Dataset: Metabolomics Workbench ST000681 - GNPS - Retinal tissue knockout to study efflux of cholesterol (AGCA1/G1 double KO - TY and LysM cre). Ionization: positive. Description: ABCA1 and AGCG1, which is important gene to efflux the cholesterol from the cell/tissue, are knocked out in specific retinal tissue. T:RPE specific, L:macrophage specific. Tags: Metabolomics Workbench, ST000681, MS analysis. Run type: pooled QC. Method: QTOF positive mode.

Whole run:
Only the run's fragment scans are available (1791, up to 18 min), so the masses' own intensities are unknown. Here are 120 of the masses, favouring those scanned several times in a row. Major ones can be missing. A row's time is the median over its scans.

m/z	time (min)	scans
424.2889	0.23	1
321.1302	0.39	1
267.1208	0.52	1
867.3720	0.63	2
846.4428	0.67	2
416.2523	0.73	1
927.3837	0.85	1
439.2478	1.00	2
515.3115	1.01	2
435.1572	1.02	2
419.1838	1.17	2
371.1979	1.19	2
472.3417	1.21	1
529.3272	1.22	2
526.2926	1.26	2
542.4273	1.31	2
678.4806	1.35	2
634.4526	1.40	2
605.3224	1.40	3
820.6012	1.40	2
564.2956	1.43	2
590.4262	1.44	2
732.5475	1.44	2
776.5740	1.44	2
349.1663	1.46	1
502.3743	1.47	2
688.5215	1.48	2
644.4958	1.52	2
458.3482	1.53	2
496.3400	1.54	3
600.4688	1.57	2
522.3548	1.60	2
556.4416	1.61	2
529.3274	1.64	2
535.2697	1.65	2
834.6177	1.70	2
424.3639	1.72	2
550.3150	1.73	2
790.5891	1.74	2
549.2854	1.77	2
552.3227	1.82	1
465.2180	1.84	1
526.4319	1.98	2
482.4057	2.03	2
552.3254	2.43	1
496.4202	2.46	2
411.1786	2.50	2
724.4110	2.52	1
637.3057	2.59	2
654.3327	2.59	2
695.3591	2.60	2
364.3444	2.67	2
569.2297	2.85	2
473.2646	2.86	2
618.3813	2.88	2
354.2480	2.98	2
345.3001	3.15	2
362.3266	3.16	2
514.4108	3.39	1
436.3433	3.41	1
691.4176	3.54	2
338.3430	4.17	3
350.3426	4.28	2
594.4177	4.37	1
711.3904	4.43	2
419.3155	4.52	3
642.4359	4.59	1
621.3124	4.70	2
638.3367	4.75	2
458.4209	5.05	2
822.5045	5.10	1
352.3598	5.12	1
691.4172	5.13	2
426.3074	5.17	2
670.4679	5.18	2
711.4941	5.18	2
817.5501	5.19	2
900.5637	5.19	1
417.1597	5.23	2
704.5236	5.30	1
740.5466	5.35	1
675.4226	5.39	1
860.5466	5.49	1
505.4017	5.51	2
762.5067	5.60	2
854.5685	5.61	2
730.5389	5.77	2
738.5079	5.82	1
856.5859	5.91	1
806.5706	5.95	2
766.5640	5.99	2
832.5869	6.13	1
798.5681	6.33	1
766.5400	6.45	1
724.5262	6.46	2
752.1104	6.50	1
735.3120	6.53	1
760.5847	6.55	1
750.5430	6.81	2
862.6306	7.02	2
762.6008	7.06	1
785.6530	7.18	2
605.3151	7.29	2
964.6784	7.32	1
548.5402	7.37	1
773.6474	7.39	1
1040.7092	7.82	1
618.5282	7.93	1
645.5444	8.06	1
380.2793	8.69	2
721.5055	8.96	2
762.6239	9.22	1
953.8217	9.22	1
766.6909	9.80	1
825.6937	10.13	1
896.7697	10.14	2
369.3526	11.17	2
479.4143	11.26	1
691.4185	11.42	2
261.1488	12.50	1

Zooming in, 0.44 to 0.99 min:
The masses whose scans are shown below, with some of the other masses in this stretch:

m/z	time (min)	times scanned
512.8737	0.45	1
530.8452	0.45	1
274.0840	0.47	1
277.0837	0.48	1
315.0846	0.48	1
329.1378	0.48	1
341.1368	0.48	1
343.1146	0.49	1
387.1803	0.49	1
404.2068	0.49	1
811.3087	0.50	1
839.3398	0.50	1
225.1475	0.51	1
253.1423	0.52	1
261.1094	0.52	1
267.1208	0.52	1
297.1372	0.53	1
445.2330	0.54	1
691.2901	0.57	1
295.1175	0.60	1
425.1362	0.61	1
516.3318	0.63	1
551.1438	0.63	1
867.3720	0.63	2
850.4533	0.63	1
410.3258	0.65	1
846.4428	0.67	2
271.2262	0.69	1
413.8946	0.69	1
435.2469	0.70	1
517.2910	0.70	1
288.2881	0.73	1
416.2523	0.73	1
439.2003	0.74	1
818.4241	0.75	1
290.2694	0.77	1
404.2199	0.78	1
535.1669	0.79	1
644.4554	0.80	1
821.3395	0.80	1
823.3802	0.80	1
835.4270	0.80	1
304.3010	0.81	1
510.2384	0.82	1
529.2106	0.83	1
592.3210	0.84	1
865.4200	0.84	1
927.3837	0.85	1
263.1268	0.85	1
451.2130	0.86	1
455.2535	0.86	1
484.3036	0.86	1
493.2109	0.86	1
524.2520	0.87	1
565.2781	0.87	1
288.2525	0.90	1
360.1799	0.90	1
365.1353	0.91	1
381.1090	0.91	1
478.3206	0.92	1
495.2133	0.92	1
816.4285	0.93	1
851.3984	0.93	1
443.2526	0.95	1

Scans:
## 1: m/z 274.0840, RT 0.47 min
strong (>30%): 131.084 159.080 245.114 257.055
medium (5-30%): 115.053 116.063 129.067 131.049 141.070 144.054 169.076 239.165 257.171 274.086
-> Fragments with one fitting formula: 141.070 C11H9+.

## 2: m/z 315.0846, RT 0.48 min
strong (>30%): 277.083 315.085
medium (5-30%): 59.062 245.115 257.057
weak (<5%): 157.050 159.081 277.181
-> Tentative composition C17H15O6+. Possibly formed in the source. Much of the strong signal is not assigned to this ion.

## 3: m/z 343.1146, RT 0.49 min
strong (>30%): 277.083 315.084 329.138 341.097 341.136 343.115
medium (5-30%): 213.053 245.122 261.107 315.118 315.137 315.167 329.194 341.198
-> Mass differences fit CO to 315.118, C2H4 to 315.084.

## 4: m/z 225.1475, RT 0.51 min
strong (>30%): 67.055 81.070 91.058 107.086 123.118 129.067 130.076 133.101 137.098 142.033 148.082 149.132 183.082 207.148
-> Fragments with one fitting formula: 149.132 C11H17+, 133.101 C10H13+, 107.086 C8H11+, 81.070 C6H9+, 67.055 C5H7+.

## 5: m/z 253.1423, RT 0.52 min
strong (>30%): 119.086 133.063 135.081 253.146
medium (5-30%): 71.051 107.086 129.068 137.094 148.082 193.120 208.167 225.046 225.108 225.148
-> Tentative composition C14H21O4+. (p = 0.61).
Peaks: 253.146 C14H21O4+ precursor | 225.148 C13H21O3+ loss of CO | 135.081 C9H11O+ loss of C5H10O3 | 133.063 C9H9O+ loss of C5H12O3 | 119.086 C9H11+ loss of C5H10O4 | 107.086 C8H11+ loss of C6H10O4

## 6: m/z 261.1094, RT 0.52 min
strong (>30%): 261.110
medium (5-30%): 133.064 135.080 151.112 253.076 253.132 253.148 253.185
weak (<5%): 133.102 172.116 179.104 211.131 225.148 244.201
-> Tentative composition C13H18NaO4+.

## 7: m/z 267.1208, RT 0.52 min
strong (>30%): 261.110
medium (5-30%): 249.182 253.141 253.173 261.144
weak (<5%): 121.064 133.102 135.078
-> Tentative composition C12H20NaO5+. This spectrum alone may not be enough to confirm it. Much of the strong signal is not assigned to this ion.

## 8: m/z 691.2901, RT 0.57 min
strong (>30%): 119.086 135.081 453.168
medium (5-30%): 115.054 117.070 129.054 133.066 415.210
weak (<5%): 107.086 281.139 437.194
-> Ranked ion formulas (unconfirmed): C42H43O9+ 0.15. Fragments with one fitting formula: 119.086 C9H11+, 117.070 C9H9+, 115.054 C9H7+.

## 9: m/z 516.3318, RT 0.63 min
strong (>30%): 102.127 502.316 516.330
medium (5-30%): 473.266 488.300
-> Ranked ion formulas (unconfirmed): C30H46NO6+ 0.50. Fragments with one fitting formula: 102.127 C6H16N+.

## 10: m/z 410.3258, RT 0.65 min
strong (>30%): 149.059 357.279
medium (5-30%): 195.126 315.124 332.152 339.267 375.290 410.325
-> Tentatively ChenoDeoxyCholic acid, CC(CCC(=O)O)C1CCC2C3C(O)CC4CC(O)CCC4(C)C3CCC12C or a related isomer (C24H40O4, [M+NH4]+). (p = 0.58). Class: Steroids and steroid derivatives.
Peaks: 410.325 C24H44NO4+ precursor | 375.290 C24H39O3+ loss of H2O + NH3 | 357.279 C24H37O2+ loss of 2 H2O + NH3 | 339.267 C24H35O+ | 149.059 C9H9O2+

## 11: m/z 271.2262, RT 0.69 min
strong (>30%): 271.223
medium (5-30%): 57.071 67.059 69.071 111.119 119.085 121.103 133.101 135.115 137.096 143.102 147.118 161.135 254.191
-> Fragments with one fitting formula: 69.071 C5H9+, 57.071 C4H9+.

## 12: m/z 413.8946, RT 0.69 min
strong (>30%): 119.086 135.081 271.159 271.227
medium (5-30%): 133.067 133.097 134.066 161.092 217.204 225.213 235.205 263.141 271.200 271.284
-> Fragments with one fitting formula: 135.081 C9H11O+, 119.086 C9H11+.

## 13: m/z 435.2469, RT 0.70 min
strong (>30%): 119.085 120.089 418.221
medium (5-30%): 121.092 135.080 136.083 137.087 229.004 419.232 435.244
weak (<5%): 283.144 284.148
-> Mass differences fit NH3 to 418.221. Fragments with one fitting formula: 119.085 C9H11+.

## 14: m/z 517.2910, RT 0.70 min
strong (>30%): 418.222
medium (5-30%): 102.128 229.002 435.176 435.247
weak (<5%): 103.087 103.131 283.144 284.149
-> Ranked ion formulas (unconfirmed): C28H41N2O7+ 0.10. Fragments with one fitting formula: 102.128 C6H16N+.

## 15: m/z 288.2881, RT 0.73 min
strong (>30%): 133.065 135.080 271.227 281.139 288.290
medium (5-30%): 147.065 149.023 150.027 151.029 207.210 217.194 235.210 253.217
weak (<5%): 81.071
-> Fragments with one fitting formula: 81.071 C6H9+.

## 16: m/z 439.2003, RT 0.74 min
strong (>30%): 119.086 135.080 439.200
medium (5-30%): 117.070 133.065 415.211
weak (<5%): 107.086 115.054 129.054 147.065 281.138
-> Fragments with one fitting formula: 119.086 C9H11+, 117.070 C9H9+.

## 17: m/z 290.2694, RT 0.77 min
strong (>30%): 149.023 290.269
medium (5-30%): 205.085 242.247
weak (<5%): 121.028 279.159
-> Ion formula C16H36NO3+; adduct and structure open.

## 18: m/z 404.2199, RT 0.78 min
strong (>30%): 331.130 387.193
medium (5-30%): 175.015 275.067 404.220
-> Likely metal adduct ion. (p = 0.57)

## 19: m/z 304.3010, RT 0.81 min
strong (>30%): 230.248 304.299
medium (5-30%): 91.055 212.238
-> Tentative composition C21H38N+. A better scan would help confirm this. Much of the strong signal is not assigned to this ion.

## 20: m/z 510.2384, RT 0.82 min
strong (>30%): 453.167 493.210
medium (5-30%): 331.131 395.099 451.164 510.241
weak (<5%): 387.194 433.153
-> Mass differences fit NH3 to 493.210, C3H9N to 451.164.

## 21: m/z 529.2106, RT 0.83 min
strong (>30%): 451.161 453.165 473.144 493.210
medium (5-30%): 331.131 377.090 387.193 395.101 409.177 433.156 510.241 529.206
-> Ranked ion formulas (unconfirmed): C27H34N2O7P+ 0.37. Mass differences fit C6H6 to 451.161.

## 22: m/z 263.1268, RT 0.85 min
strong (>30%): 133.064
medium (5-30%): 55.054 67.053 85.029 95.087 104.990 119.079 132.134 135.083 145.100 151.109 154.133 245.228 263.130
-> Tentative composition C15H19O4+. (p = 0.87).
Structure candidates for C15H18O4 [M+H]+, most likely first: [4-(1-propanoyloxyprop-2-enyl)phenyl] propanoate, C=CC(OC(=O)CC)c1ccc(OC(=O)CC)cc1, p=0.11 | [(1S)-1-(4-acetyloxyphenyl)prop-2-enyl] 2-methylpropanoate, C=CC(OC(=O)C(C)C)c1ccc(OC(C)=O)cc1, p=0.06 | something else, p=0.83
Peaks: 263.130 C15H19O4+ precursor | 145.100 C11H13+ loss of C4H6O4 | 133.064 C9H9O+ loss of C6H10O3 | 95.087 C7H11+ loss of C8H8O4 | 85.029 C4H5O2+ loss of C11H14O2 | 67.053 C5H7+ loss of C10H12O4 | 55.054 C4H7+

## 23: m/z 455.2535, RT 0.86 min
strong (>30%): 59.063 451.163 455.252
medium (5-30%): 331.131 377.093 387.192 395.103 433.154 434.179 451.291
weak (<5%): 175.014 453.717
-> Tentative composition C26H35N2O5+. This ion alone may not settle the call.

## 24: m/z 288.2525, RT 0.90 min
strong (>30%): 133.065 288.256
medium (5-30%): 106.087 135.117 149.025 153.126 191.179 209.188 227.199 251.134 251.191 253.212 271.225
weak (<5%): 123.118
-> Tentative composition C16H34NO3+.

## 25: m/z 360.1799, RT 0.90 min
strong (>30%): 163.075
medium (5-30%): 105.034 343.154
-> Tentatively Di(propylene glycol) dibenzoate, CC(COCC(C)OC(=O)c1ccccc1)OC(=O)c1ccccc1 or a related isomer (C20H22O5, [M+NH4]+). (p = 0.58).
Structure candidates for C20H22O5 [M+NH4]+, most likely first: Di(propylene glycol) dibenzoate, CC(COCC(C)OC(=O)c1ccccc1)OC(=O)c1ccccc1, p=0.40 | 3-(3-benzoyloxypropoxy)propyl benzoate, O=C(OCCCOCCCOC(=O)c1ccccc1)c1ccccc1, p=0.08 | 2-(2-benzoyloxypropoxy)propyl benzoate, CC(COC(=O)c1ccccc1)OCC(C)OC(=O)c1ccccc1, p=0.04 | 2-(1-benzoyloxypropan-2-yloxy)propyl benzoate, CC(COC(=O)c1ccccc1)OC(C)COC(=O)c1ccccc1, p=0.03 | something else, p=0.45
Peaks: 343.154 C20H23O5+ loss of NH3 | 163.075 C10H11O2+ loss of C10H15NO3 | 105.034 C7H5O+

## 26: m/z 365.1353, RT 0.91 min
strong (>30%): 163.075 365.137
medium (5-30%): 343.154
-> Comes out with scan 25, and the two masses fit one molecule, C20H22O5, as [M+NH4]+ there and [M+Na]+ here. [M+Na]+ of C20H22O5, probably Di(propylene glycol) dibenzoate, CC(COCC(C)OC(=O)c1ccccc1)OC(=O)c1ccccc1. This ion alone may not settle the call. (p = 0.71).
Peaks: 365.137 C20H22NaO5+ precursor | 163.075 C10H11O2+ (*CC(C)OC(=O)c1ccccc1)

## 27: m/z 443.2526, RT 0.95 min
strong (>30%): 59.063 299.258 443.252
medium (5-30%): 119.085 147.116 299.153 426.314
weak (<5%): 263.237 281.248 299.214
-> Fragments with one fitting formula: 147.116 C11H15+, 119.085 C9H11+.

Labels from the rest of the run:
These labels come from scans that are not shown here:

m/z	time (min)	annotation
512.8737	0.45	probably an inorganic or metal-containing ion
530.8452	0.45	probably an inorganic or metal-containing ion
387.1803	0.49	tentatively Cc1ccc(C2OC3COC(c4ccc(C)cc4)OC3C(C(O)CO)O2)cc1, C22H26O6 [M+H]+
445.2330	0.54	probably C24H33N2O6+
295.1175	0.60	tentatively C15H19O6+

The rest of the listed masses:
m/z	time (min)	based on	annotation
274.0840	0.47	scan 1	unlabelled
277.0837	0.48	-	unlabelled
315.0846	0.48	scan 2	tentatively C17H15O6+ (the spectrum may be mixed)
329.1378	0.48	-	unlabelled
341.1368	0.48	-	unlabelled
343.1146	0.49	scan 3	unlabelled
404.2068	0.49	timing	probably [M+NH4]+ of the molecule that gives 387.1803 (C22H26O6)
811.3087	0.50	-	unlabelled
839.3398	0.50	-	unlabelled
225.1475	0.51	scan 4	unlabelled
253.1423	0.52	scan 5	tentatively C14H21O4+
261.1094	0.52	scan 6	tentatively C13H18NaO4+
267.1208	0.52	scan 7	tentatively C12H20NaO5+ (the spectrum may be mixed)
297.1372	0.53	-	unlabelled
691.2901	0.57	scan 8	unlabelled
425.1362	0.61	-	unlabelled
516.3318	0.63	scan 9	unlabelled
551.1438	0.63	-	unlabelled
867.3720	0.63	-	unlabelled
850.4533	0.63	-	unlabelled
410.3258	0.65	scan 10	tentatively ChenoDeoxyCholic acid or an isomer, C24H40O4 [M+NH4]+
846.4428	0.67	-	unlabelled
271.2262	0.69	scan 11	unlabelled
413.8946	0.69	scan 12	unlabelled
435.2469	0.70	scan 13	unlabelled
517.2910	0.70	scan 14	unlabelled
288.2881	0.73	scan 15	unlabelled
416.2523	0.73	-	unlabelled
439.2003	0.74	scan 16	unlabelled
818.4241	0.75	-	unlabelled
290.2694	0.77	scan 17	probably C16H36NO3+
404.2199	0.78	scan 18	probably a metal adduct ion
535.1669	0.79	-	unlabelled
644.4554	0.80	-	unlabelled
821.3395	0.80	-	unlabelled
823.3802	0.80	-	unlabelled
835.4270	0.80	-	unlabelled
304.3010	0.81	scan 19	tentatively C21H38N+ (the spectrum may be mixed)
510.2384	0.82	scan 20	unlabelled
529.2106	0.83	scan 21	unlabelled
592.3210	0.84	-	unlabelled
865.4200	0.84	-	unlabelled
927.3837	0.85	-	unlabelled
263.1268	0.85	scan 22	tentatively C15H19O4+
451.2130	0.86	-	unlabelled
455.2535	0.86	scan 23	tentatively C26H35N2O5+
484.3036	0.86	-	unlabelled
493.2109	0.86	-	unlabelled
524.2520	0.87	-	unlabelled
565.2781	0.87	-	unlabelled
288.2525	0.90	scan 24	tentatively C16H34NO3+
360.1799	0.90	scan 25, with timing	probably [M+NH4]+ of the molecule that gives 365.1353 (likely Di(propylene glycol) dibenzoate), usually a lab contaminant
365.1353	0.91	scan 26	likely Di(propylene glycol) dibenzoate, C20H22O5 [M+Na]+, usually a lab contaminant
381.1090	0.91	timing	probably [M+K]+ of the molecule that gives 365.1353 (likely Di(propylene glycol) dibenzoate), usually a lab contaminant
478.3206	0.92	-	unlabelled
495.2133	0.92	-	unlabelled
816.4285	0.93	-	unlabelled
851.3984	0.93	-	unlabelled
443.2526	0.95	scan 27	unlabelled

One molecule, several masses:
- At 0.49 min, 2 masses probably come from one molecule, tentatively Cc1ccc(C2OC3COC(c4ccc(C)cc4)OC3C(C(O)CO)O2)cc1 (C22H26O6): 387.1803 [M+H]+ and 404.2068 [M+NH4]+.
- At 0.91 min, 3 masses probably come from one molecule, likely Di(propylene glycol) dibenzoate (C20H22O5), usually a lab contaminant: 365.1353 [M+Na]+, 360.1799 [M+NH4]+ and 381.1090 [M+K]+.